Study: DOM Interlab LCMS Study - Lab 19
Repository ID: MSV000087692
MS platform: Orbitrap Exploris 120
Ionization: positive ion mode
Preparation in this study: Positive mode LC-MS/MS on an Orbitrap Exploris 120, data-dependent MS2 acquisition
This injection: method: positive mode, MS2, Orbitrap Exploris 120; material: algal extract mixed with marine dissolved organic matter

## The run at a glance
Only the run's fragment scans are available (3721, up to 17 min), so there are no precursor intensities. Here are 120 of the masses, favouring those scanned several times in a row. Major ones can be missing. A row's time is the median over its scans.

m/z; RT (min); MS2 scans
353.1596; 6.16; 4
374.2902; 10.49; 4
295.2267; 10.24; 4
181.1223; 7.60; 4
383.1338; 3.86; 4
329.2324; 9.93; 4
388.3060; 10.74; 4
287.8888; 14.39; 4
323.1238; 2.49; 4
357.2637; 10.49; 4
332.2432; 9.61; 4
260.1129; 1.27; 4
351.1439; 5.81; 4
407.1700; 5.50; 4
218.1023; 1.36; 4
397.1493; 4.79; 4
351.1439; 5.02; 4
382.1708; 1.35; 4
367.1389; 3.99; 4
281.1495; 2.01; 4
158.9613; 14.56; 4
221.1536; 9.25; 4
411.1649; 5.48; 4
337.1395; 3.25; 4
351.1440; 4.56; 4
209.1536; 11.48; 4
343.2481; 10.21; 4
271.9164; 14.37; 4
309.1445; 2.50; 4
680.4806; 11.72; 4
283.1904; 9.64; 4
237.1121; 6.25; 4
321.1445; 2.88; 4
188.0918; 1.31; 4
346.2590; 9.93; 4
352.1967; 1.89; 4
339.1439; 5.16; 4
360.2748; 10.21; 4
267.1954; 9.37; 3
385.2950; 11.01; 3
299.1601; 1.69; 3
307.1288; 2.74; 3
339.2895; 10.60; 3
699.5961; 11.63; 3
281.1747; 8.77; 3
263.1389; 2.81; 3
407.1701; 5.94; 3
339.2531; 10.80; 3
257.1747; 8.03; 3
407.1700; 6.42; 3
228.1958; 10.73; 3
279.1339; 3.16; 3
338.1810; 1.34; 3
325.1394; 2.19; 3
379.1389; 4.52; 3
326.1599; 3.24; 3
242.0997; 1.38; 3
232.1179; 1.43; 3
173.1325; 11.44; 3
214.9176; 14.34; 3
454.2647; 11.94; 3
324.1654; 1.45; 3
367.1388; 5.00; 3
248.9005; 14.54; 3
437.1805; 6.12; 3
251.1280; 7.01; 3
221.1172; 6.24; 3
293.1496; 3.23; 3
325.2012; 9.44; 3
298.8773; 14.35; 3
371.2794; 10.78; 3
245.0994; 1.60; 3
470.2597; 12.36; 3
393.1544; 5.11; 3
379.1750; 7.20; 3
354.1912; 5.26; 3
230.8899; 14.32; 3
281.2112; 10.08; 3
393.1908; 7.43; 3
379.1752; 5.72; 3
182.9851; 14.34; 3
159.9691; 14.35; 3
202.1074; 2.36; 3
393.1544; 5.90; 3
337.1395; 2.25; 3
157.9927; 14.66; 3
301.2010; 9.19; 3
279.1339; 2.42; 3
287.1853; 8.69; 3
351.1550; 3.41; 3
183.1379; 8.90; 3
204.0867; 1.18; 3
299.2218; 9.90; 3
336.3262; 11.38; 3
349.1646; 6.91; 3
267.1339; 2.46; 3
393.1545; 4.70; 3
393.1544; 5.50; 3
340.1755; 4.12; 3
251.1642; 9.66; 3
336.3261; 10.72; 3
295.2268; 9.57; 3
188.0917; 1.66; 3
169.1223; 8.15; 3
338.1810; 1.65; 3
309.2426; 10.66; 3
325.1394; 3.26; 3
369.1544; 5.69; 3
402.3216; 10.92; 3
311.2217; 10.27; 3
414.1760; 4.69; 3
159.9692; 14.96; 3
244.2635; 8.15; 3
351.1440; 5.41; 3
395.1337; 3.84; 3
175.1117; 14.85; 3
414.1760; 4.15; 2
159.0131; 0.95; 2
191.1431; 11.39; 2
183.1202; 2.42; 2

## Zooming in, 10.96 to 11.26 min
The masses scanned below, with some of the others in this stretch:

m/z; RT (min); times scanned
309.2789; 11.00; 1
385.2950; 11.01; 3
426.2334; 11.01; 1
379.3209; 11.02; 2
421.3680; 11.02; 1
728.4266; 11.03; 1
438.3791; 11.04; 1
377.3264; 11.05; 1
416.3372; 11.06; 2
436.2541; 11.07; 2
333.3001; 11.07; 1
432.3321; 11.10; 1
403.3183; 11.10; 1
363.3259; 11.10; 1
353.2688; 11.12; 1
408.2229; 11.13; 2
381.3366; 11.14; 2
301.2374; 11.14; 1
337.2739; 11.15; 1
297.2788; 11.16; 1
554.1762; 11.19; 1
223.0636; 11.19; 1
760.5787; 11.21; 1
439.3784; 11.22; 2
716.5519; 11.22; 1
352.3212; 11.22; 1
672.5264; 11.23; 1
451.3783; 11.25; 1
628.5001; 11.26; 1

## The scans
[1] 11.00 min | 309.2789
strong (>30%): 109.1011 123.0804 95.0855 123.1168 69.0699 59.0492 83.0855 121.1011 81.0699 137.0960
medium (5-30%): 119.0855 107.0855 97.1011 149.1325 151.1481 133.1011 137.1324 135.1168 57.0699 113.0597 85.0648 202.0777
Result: Ion C20H37O2+, likely [M+H]+ of C20H36O2; structure open.
Fragment ions:
  57.0699 C4H9+
  59.0492 C3H7O+
  69.0699 C5H9+
  81.0699 C6H9+
  83.0855 C6H11+
  85.0648 C5H9O+
  95.0855 C7H11+
  97.1011 C7H13+
  107.0855 C8H11+
  109.1011 C8H13+
  113.0597 C6H9O2+
  119.0855 C9H11+
  123.1168 C9H15+
  133.1011 C10H13+
  135.1168 C10H15+
  137.0960 C9H13O+
  137.1324 C10H17+
  149.1325 C11H17+
  151.1481 C11H19+

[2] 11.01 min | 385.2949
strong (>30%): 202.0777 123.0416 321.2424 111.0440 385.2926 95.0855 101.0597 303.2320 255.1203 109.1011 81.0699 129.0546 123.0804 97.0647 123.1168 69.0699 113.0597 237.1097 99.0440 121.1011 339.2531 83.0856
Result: Tentative composition C22H41O5+.
Fragment ions:
  69.0699 C5H9+
  81.0699 C6H9+
  83.0856 C6H11+
  95.0855 C7H11+
  97.0647 C6H9O+
  99.0440 C5H7O2+
  101.0597 C5H9O2+
  109.1011 C8H13+
  111.0440 C6H7O2+
  113.0597 C6H9O2+
  123.1168 C9H15+
  129.0546 C6H9O3+
  303.2320 C20H31O2+
  321.2424 C20H33O3+
  339.2531 C20H35O4+ (C2H6O lost)
  385.2926 C22H41O5+ (precursor)

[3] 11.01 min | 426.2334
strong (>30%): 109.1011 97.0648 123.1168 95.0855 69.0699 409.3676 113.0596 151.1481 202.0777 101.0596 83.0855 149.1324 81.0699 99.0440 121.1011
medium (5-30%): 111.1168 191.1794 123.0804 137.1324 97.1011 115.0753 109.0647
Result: Ion formula C18H36NO10+; adduct and structure open. This ion alone may not settle the call.
Fragment ions:
  69.0699 C5H9+
  81.0699 C6H9+
  83.0855 C6H11+
  95.0855 C7H11+
  97.0648 C6H9O+
  97.1011 C7H13+
  99.0440 C5H7O2+
  101.0596 C5H9O2+
  109.0647 C7H9O+
  109.1011 C8H13+
  111.1168 C8H15+
  113.0596 C6H9O2+
  115.0753 C6H11O2+
  123.1168 C9H15+
  137.1324 C10H17+
  149.1324 C11H17+
  151.1481 C11H19+
  191.1794 C14H23+

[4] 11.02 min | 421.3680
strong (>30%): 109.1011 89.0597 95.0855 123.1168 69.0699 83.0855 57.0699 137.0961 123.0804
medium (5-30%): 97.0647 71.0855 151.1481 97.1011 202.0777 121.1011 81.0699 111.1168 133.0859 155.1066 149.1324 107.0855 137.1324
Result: Ion C27H49O3+, likely [M+H]+ of C27H48O3; structure open.
Fragment ions:
  57.0699 C4H9+
  69.0699 C5H9+
  71.0855 C5H11+
  81.0699 C6H9+
  83.0855 C6H11+
  95.0855 C7H11+
  97.0647 C6H9O+
  97.1011 C7H13+
  107.0855 C8H11+
  109.1011 C8H13+
  111.1168 C8H15+
  123.1168 C9H15+
  137.0961 C9H13O+
  137.1324 C10H17+
  149.1324 C11H17+
  151.1481 C11H19+
  155.1066 C9H15O2+

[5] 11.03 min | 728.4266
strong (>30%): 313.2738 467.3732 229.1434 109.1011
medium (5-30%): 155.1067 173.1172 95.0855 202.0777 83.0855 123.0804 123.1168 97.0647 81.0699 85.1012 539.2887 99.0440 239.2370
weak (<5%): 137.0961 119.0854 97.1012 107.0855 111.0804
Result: Tentatively the lipid SQDG 25:1;O (C34H62O13S, [M+NH4]+).
Fragment ions:
  81.0699 C6H9+
  83.0855 C6H11+
  85.1012 C6H13+
  95.0855 C7H11+
  97.0647 C6H9O+
  97.1012 C7H13+
  99.0440 C5H7O2+
  107.0855 C8H11+
  109.1011 C8H13+
  111.0804 C7H11O+
  119.0854 C9H11+
  123.1168 C9H15+
  137.0961 C9H13O+
  155.1067 C9H15O2+
  173.1172 C9H17O3+
  229.1434 C12H21O4+
  239.2370 C16H31O+
  313.2738 C19H37O3+
  467.3732 C28H51O5+
  539.2887 C25H47O10S+

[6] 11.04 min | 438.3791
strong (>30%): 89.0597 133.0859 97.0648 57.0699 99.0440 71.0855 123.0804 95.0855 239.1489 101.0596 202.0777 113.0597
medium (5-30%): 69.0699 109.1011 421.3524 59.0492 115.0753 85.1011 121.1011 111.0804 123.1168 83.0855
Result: Ion C23H52NO6+, likely [M+NH4]+ of C23H48O6; structure open. Likely class: Organooxygen compounds. This scan alone may not settle the call.
Fragment ions:
  57.0699 C4H9+
  59.0492 C3H7O+
  69.0699 C5H9+
  71.0855 C5H11+
  83.0855 C6H11+
  85.1011 C6H13+
  95.0855 C7H11+
  97.0648 C6H9O+
  99.0440 C5H7O2+
  101.0596 C5H9O2+
  109.1011 C8H13+
  111.0804 C7H11O+
  113.0597 C6H9O2+
  115.0753 C6H11O2+
  123.1168 C9H15+
  239.1489 C10H23O6+
  421.3524 C23H49O6+ (NH3 lost)
Chance of each structure for C23H48O6 [M+NH4]+:
  2-[2-[2-[2-(2-tridecoxyethoxy)ethoxy]ethoxy]ethoxy]ethanol, CCCCCCCCCCCCCOCCOCCOCCOCCOCCO, p=0.19
  CCCCCCCCCCCC(C)OCCOCCOCCOCCOCCO (in silico), p=0.05
  other, p=0.76

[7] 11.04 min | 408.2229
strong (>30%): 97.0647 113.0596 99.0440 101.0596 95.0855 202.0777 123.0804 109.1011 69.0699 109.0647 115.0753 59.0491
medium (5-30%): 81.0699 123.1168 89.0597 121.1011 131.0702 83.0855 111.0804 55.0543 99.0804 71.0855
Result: Ion C18H34NO9+, likely [M+NH4]+ of C18H30O9; structure open.
Fragment ions:
  55.0543 C4H7+
  59.0491 C3H7O+
  69.0699 C5H9+
  71.0855 C5H11+
  81.0699 C6H9+
  83.0855 C6H11+
  89.0597 C4H9O2+
  95.0855 C7H11+
  97.0647 C6H9O+
  99.0440 C5H7O2+
  99.0804 C6H11O+
  101.0596 C5H9O2+
  109.0647 C7H9O+
  109.1011 C8H13+
  111.0804 C7H11O+
  113.0596 C6H9O2+
  115.0753 C6H11O2+
  123.1168 C9H15+
  131.0702 C6H11O3+

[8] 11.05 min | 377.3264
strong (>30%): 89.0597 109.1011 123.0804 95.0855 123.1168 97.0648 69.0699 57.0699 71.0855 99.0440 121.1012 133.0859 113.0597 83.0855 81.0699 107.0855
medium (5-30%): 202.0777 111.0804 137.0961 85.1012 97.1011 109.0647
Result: Ion C21H45O5+, likely [M+H]+ of C21H44O5; structure open. Likely class: Organooxygen compounds. This scan alone may not settle the call.
Fragment ions:
  57.0699 C4H9+
  69.0699 C5H9+
  71.0855 C5H11+
  81.0699 C6H9+
  83.0855 C6H11+
  85.1012 C6H13+
  95.0855 C7H11+
  97.0648 C6H9O+
  97.1011 C7H13+
  99.0440 C5H7O2+
  107.0855 C8H11+
  109.0647 C7H9O+
  109.1011 C8H13+
  111.0804 C7H11O+
  113.0597 C6H9O2+
  123.1168 C9H15+
  137.0961 C9H13O+
Chance of each structure for C21H44O5 [M+H]+:
  2-[2-[2-(2-tridecoxyethoxy)ethoxy]ethoxy]ethanol, CCCCCCCCCCCCCOCCOCCOCCOCCO, p=0.26
  other, p=0.74

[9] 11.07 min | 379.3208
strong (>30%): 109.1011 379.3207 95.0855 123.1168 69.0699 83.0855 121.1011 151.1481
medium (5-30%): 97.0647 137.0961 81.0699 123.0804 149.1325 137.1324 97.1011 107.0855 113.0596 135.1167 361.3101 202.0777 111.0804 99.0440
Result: Level 3: related to the [M+H]+ ion of tCFA15, CC1=C(CCCCCCCCCCCCCCCO)C(C)(C)CCC1=O, with +O -H2 (+13.9793 Da). Ion C24H43O3+, neutral C24H42O3. Treat the relationship as a lead only.
Fragment ions:
  69.0699 C5H9+
  81.0699 C6H9+
  83.0855 C6H11+
  95.0855 C7H11+
  97.0647 C6H9O+
  97.1011 C7H13+
  107.0855 C8H11+
  109.1011 C8H13+
  111.0804 C7H11O+
  123.1168 C9H15+
  135.1167 C10H15+
  137.0961 C9H13O+
  137.1324 C10H17+
  149.1325 C11H17+
  361.3101 C24H41O2+ (H2O lost)
  379.3207 C24H43O3+ (precursor)

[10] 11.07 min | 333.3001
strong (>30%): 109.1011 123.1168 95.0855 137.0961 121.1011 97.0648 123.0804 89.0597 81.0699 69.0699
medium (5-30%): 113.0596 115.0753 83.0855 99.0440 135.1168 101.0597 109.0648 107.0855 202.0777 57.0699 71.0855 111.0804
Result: Tentative composition C19H41O4+. This spectrum alone may not be enough to confirm it.
Fragment ions:
  57.0699 C4H9+
  69.0699 C5H9+
  71.0855 C5H11+
  81.0699 C6H9+
  83.0855 C6H11+
  95.0855 C7H11+
  97.0648 C6H9O+
  99.0440 C5H7O2+
  101.0597 C5H9O2+
  107.0855 C8H11+
  109.0648 C7H9O+
  109.1011 C8H13+
  111.0804 C7H11O+
  113.0596 C6H9O2+
  115.0753 C6H11O2+
  123.1168 C9H15+
  135.1168 C10H15+
  137.0961 C9H13O+
Chance of each structure for C19H40O4 [M+H]+:
  2-[2-(2-tridecoxyethoxy)ethoxy]ethanol, CCCCCCCCCCCCCOCCOCCOCCO, p=0.26
  other, p=0.74

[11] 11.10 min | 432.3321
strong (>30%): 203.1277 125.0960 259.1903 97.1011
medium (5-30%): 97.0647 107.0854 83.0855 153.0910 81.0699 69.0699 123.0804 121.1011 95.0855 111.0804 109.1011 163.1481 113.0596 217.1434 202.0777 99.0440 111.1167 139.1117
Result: Ion C23H46NO6+, likely [M+NH4]+ of C23H42O6; structure open.
Fragment ions:
  69.0699 C5H9+
  81.0699 C6H9+
  83.0855 C6H11+
  95.0855 C7H11+
  97.0647 C6H9O+
  97.1011 C7H13+
  99.0440 C5H7O2+
  107.0854 C8H11+
  109.1011 C8H13+
  111.0804 C7H11O+
  111.1167 C8H15+
  113.0596 C6H9O2+
  125.0960 C8H13O+
  139.1117 C9H15O+
  153.0910 C9H13O2+
  163.1481 C12H19+
  203.1277 C10H19O4+
  217.1434 C11H21O4+
  259.1903 C14H27O4+

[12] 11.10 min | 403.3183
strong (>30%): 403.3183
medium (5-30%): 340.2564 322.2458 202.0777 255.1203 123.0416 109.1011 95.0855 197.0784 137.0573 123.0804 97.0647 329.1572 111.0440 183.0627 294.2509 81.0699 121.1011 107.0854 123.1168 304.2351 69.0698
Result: Ion C24H44NaO3+, likely [M+Na]+ of C24H44O3; structure open. This ion alone may not settle the call.
Fragment ions:
  69.0698 C5H9+
  81.0699 C6H9+
  95.0855 C7H11+
  97.0647 C6H9O+
  107.0854 C8H11+
  109.1011 C8H13+
  111.0440 C6H7O2+
  123.0416 C5H8NaO2+
  123.1168 C9H15+
  137.0573 C6H10NaO2+
  403.3183 C24H44NaO3+ (precursor)

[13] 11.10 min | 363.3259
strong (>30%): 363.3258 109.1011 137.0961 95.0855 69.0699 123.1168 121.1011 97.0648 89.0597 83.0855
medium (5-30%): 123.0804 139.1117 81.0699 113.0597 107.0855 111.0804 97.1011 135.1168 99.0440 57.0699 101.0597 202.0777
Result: Tentative composition C24H43O2+. This ion alone may not settle the call.
Fragment ions:
  57.0699 C4H9+
  69.0699 C5H9+
  81.0699 C6H9+
  83.0855 C6H11+
  95.0855 C7H11+
  97.0648 C6H9O+
  97.1011 C7H13+
  99.0440 C5H7O2+
  101.0597 C5H9O2+
  107.0855 C8H11+
  109.1011 C8H13+
  111.0804 C7H11O+
  113.0597 C6H9O2+
  123.1168 C9H15+
  135.1168 C10H15+
  137.0961 C9H13O+
  139.1117 C9H15O+
  363.3258 C24H43O2+ (precursor)

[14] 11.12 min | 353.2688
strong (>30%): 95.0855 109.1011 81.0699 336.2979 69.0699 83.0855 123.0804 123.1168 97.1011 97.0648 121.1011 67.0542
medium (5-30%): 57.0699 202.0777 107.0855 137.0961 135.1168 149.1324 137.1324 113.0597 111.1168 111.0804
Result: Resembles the [M+H-H2O]+ spectrum of MG 16:1 (m/z 311.2581); the precursor differs by +C2H2O. Ion formula C21H37O4+. The scaffold is a hypothesis.
Fragment ions:
  57.0699 C4H9+
  67.0542 C5H7+
  69.0699 C5H9+
  81.0699 C6H9+
  83.0855 C6H11+
  95.0855 C7H11+
  97.0648 C6H9O+
  97.1011 C7H13+
  107.0855 C8H11+
  109.1011 C8H13+
  111.0804 C7H11O+
  111.1168 C8H15+
  113.0597 C6H9O2+
  123.1168 C9H15+
  135.1168 C10H15+
  137.0961 C9H13O+
  137.1324 C10H17+
  149.1324 C11H17+

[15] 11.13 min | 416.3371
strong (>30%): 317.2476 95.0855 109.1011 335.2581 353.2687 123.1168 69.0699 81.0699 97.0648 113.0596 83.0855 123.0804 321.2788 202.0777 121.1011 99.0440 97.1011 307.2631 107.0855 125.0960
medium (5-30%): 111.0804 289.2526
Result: Ion C23H46NO5+, likely [M+NH4]+ of C23H42O5; structure open.
Fragment ions:
  69.0699 C5H9+
  81.0699 C6H9+
  83.0855 C6H11+
  95.0855 C7H11+
  97.0648 C6H9O+
  97.1011 C7H13+
  99.0440 C5H7O2+
  107.0855 C8H11+
  109.1011 C8H13+
  111.0804 C7H11O+
  113.0596 C6H9O2+
  123.1168 C9H15+
  125.0960 C8H13O+
  289.2526 C20H33O+
  307.2631 C20H35O2+
  317.2476 C21H33O2+
  321.2788 C21H37O2+
  335.2581 C21H35O3+
  353.2687 C21H37O4+
Chance of each structure for C23H42O5 [M+NH4]+:
  CCCCCCCCCCCCCCCC1(OC)C=CC(CC(=O)OC)OO1, p=0.34
  other, p=0.66

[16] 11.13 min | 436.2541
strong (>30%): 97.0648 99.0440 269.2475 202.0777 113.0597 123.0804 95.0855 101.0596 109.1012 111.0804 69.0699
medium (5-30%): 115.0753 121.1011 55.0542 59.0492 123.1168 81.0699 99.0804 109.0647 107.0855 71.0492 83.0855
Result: Ion C20H38NO9+, likely [M+NH4]+ of C20H34O9; structure open.
Fragment ions:
  55.0542 C4H7+
  59.0492 C3H7O+
  69.0699 C5H9+
  71.0492 C4H7O+
  81.0699 C6H9+
  83.0855 C6H11+
  95.0855 C7H11+
  97.0648 C6H9O+
  99.0440 C5H7O2+
  99.0804 C6H11O+
  101.0596 C5H9O2+
  107.0855 C8H11+
  109.0647 C7H9O+
  109.1012 C8H13+
  111.0804 C7H11O+
  113.0597 C6H9O2+
  115.0753 C6H11O2+
  123.1168 C9H15+
  269.2475 C17H33O2+

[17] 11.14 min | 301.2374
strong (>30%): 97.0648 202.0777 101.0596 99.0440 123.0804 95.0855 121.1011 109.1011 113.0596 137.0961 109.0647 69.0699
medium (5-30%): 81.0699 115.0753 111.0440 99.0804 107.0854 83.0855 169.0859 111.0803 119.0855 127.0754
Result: Ion C17H33O4+, likely [M+H]+ of C17H32O4; structure open.
Fragment ions:
  69.0699 C5H9+
  81.0699 C6H9+
  83.0855 C6H11+
  95.0855 C7H11+
  97.0648 C6H9O+
  99.0440 C5H7O2+
  99.0804 C6H11O+
  101.0596 C5H9O2+
  107.0854 C8H11+
  109.0647 C7H9O+
  109.1011 C8H13+
  111.0440 C6H7O2+
  111.0803 C7H11O+
  113.0596 C6H9O2+
  115.0753 C6H11O2+
  119.0855 C9H11+
  127.0754 C7H11O2+
  137.0961 C9H13O+

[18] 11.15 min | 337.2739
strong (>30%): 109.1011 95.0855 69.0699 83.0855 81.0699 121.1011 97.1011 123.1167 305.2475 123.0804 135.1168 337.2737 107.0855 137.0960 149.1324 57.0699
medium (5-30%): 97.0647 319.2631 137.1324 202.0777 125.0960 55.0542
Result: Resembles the [M+H-H2O]+ spectrum of FA 18:1;O methyl ester (m/z 295.2632); the precursor differs by +C2H2O. That gives C21H37O3+. The formula is firmer than the structure.
Fragment ions:
  55.0542 C4H7+
  57.0699 C4H9+
  69.0699 C5H9+
  81.0699 C6H9+
  83.0855 C6H11+
  95.0855 C7H11+
  97.0647 C6H9O+
  97.1011 C7H13+
  107.0855 C8H11+
  109.1011 C8H13+
  123.1167 C9H15+
  125.0960 C8H13O+
  135.1168 C10H15+
  137.0960 C9H13O+
  137.1324 C10H17+
  149.1324 C11H17+
  305.2475 C20H33O2+ (CH4O lost)
  337.2737 C21H37O3+ (precursor)

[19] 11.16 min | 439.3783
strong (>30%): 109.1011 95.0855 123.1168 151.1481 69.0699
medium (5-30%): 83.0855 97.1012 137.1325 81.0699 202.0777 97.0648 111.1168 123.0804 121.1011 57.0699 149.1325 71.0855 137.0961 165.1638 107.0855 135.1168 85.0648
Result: Ion C27H51O4+, likely [M+H]+ of C27H50O4; structure open.
Fragment ions:
  57.0699 C4H9+
  69.0699 C5H9+
  71.0855 C5H11+
  81.0699 C6H9+
  83.0855 C6H11+
  85.0648 C5H9O+
  95.0855 C7H11+
  97.0648 C6H9O+
  97.1012 C7H13+
  107.0855 C8H11+
  109.1011 C8H13+
  111.1168 C8H15+
  123.1168 C9H15+
  135.1168 C10H15+
  137.0961 C9H13O+
  137.1325 C10H17+
  149.1325 C11H17+
  151.1481 C11H19+
  165.1638 C12H21+

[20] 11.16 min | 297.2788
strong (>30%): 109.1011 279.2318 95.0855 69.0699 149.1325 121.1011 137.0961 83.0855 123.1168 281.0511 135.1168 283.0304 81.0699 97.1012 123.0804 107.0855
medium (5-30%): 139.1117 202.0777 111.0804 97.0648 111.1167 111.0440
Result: Ion C19H37O2+, likely [M+H]+ of C19H36O2; structure open.
Fragment ions:
  69.0699 C5H9+
  81.0699 C6H9+
  83.0855 C6H11+
  95.0855 C7H11+
  97.0648 C6H9O+
  97.1012 C7H13+
  107.0855 C8H11+
  109.1011 C8H13+
  111.0804 C7H11O+
  111.1167 C8H15+
  123.1168 C9H15+
  135.1168 C10H15+
  137.0961 C9H13O+
  139.1117 C9H15O+
  149.1325 C11H17+

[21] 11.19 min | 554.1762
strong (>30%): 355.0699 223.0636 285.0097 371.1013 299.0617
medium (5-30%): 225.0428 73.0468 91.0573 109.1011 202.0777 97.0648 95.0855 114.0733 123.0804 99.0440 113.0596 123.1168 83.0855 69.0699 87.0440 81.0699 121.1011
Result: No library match. No formula scored well. Fragments with one fitting formula: 123.1168 C9H15+, 113.0596 C6H9O2+, 109.1011 C8H13+, 99.0440 C5H7O2+, 97.0648 C6H9O+, 95.0855 C7H11+, 87.0440 C4H7O2+, 83.0855 C6H11+, 81.0699 C6H9+, 69.0699 C5H9+.

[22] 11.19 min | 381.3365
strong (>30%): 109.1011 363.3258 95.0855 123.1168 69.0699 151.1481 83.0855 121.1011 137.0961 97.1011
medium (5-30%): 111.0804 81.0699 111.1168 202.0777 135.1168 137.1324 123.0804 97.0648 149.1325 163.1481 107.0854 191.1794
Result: Appears at about the same time as scan 12, and together they fit one molecule, C24H44O3, as [M+Na]+ there and [M+H]+ here. The ion is then C24H45O3+.
Fragment ions:
  69.0699 C5H9+
  81.0699 C6H9+
  83.0855 C6H11+
  95.0855 C7H11+
  97.0648 C6H9O+
  97.1011 C7H13+
  107.0854 C8H11+
  109.1011 C8H13+
  111.0804 C7H11O+
  111.1168 C8H15+
  123.1168 C9H15+
  135.1168 C10H15+
  137.0961 C9H13O+
  137.1324 C10H17+
  149.1325 C11H17+
  151.1481 C11H19+
  163.1481 C12H19+
  191.1794 C14H23+
  363.3258 C24H43O2+ (H2O lost)

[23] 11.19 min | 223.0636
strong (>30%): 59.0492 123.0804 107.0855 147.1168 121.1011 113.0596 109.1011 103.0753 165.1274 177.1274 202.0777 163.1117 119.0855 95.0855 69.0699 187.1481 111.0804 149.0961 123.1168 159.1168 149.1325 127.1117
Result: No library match. No formula scored well. Fragments with one fitting formula: 127.1117 C8H15O+, 119.0855 C9H11+, 113.0596 C6H9O2+, 111.0804 C7H11O+, 107.0855 C8H11+, 103.0753 C5H11O2+, 95.0855 C7H11+, 69.0699 C5H9+, 59.0492 C3H7O+.

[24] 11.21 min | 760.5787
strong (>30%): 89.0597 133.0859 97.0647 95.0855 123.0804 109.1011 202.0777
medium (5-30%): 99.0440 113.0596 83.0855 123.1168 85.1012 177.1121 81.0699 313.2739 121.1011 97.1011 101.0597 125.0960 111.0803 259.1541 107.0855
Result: Tentative composition C38H82NO13+.
Fragment ions:
  81.0699 C6H9+
  83.0855 C6H11+
  85.1012 C6H13+
  89.0597 C4H9O2+
  95.0855 C7H11+
  97.0647 C6H9O+
  97.1011 C7H13+
  99.0440 C5H7O2+
  101.0597 C5H9O2+
  107.0855 C8H11+
  109.1011 C8H13+
  111.0803 C7H11O+
  113.0596 C6H9O2+
  123.1168 C9H15+
  125.0960 C8H13O+
  133.0859 C6H13O3+
  177.1121 C8H17O4+
  259.1541 C13H23O5+
  313.2739 C19H37O3+

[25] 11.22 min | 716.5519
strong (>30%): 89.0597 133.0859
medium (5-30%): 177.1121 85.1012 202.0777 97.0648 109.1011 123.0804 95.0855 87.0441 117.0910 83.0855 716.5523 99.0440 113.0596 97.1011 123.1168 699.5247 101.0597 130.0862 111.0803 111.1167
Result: Ion C36H78NO12+, likely [M+NH4]+ of C36H74O12; structure open. This scan alone may not settle the call.
Fragment ions:
  83.0855 C6H11+
  85.1012 C6H13+
  87.0441 C4H7O2+
  89.0597 C4H9O2+
  95.0855 C7H11+
  97.0648 C6H9O+
  97.1011 C7H13+
  99.0440 C5H7O2+
  101.0597 C5H9O2+
  109.1011 C8H13+
  111.0803 C7H11O+
  111.1167 C8H15+
  113.0596 C6H9O2+
  117.0910 C6H13O2+
  123.1168 C9H15+
  133.0859 C6H13O3+
  177.1121 C8H17O4+
  699.5247 C36H75O12+ (NH3 lost)
  716.5523 C36H78NO12+ (precursor)

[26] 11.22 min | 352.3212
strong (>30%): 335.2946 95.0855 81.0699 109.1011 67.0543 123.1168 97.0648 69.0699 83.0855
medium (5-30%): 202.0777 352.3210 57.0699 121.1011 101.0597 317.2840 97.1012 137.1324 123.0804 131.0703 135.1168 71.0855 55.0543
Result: Ion C22H42NO2+, likely [M+NH4]+ of C22H38O2; structure open. Likely class: Fatty Acyls.
Fragment ions:
  55.0543 C4H7+
  57.0699 C4H9+
  67.0543 C5H7+
  69.0699 C5H9+
  71.0855 C5H11+
  81.0699 C6H9+
  83.0855 C6H11+
  95.0855 C7H11+
  97.0648 C6H9O+
  97.1012 C7H13+
  101.0597 C5H9O2+
  109.1011 C8H13+
  123.1168 C9H15+
  135.1168 C10H15+
  137.1324 C10H17+
  317.2840 C22H37O+ (H2O + NH3 lost)
  335.2946 C22H39O2+ (NH3 lost)
  352.3210 C22H42NO2+ (precursor)

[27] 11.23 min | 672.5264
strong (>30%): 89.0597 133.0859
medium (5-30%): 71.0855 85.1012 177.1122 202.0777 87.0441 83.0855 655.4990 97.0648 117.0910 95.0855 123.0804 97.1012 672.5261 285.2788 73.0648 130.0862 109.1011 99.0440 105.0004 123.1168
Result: [M+NH4]+ of C34H70O11; a weak lead is CCCCCCCCCCCCCCOCCOCCOCCOCCOCCOCCOCCOCCOCCOCCO or something close to it. Likely class: Organooxygen compounds.
Fragment ions:
  71.0855 C5H11+
  73.0648 C4H9O+
  83.0855 C6H11+
  85.1012 C6H13+
  87.0441 C4H7O2+
  89.0597 C4H9O2+
  95.0855 C7H11+
  97.0648 C6H9O+
  97.1012 C7H13+
  99.0440 C5H7O2+
  109.1011 C8H13+
  117.0910 C6H13O2+
  123.1168 C9H15+
  133.0859 C6H13O3+
  177.1122 C8H17O4+
  285.2788 C18H37O2+
  655.4990 C34H71O11+ (NH3 lost)
  672.5261 C34H74NO11+ (precursor)

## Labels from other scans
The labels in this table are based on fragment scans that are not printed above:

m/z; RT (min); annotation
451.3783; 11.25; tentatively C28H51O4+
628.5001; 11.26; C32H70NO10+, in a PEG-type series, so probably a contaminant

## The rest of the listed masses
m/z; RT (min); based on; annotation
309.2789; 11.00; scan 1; probably C20H36O2 [M+H]+
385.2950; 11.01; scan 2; tentatively C22H41O5+
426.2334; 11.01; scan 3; probably C18H36NO10+
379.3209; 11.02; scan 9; probably C24H42O3 [M+H]+
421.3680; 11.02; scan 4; probably C27H48O3 [M+H]+
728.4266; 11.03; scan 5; tentatively SQDG 25:1;O, C34H62O13S [M+NH4]+
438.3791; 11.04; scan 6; probably C23H48O6 [M+NH4]+
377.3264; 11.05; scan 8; probably C21H44O5 [M+H]+
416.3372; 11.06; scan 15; probably C23H42O5 [M+NH4]+
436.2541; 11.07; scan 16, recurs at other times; probably C20H34O9 [M+NH4]+ (perhaps background, or a peak's tail)
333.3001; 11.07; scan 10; tentatively C19H41O4+
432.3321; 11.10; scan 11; probably C23H42O6 [M+NH4]+
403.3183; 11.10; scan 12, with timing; probably [M+Na]+ of the molecule that gives 381.3366 (C24H44O3)
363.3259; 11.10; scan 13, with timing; probably [M+H-H2O]+ of the molecule that gives 381.3366 (C24H44O3)
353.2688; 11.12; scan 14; C21H37O4+
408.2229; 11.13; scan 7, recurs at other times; probably C18H30O9 [M+NH4]+ (perhaps background, or a peak's tail)
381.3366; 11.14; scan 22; probably C24H44O3 [M+H]+
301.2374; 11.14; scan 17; probably C17H32O4 [M+H]+
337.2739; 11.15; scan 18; C21H37O3+
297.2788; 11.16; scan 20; probably C19H36O2 [M+H]+
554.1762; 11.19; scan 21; unlabelled
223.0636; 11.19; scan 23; unlabelled
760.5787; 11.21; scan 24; tentatively C38H82NO13+, in a PEG-type series, so probably a contaminant
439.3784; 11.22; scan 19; probably C27H50O4 [M+H]+
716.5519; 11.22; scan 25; probably C36H74O12 [M+NH4]+, in a PEG-type series, so probably a contaminant
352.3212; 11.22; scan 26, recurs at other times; probably C22H38O2 [M+NH4]+ (perhaps background, or a peak's tail)
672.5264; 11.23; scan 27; tentatively CCCCCCCCCCCCCCOCCOCCOCCOCCOCCOCCOCCOCCOCCOCCO or an isomer, C34H70O11 [M+NH4]+, usually a lab contaminant

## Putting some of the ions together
- At 11.14 min, 3 masses probably come from one molecule, C24H44O3: 381.3366 [M+H]+, 403.3183 [M+Na]+ and 363.3259 [M+H-H2O]+.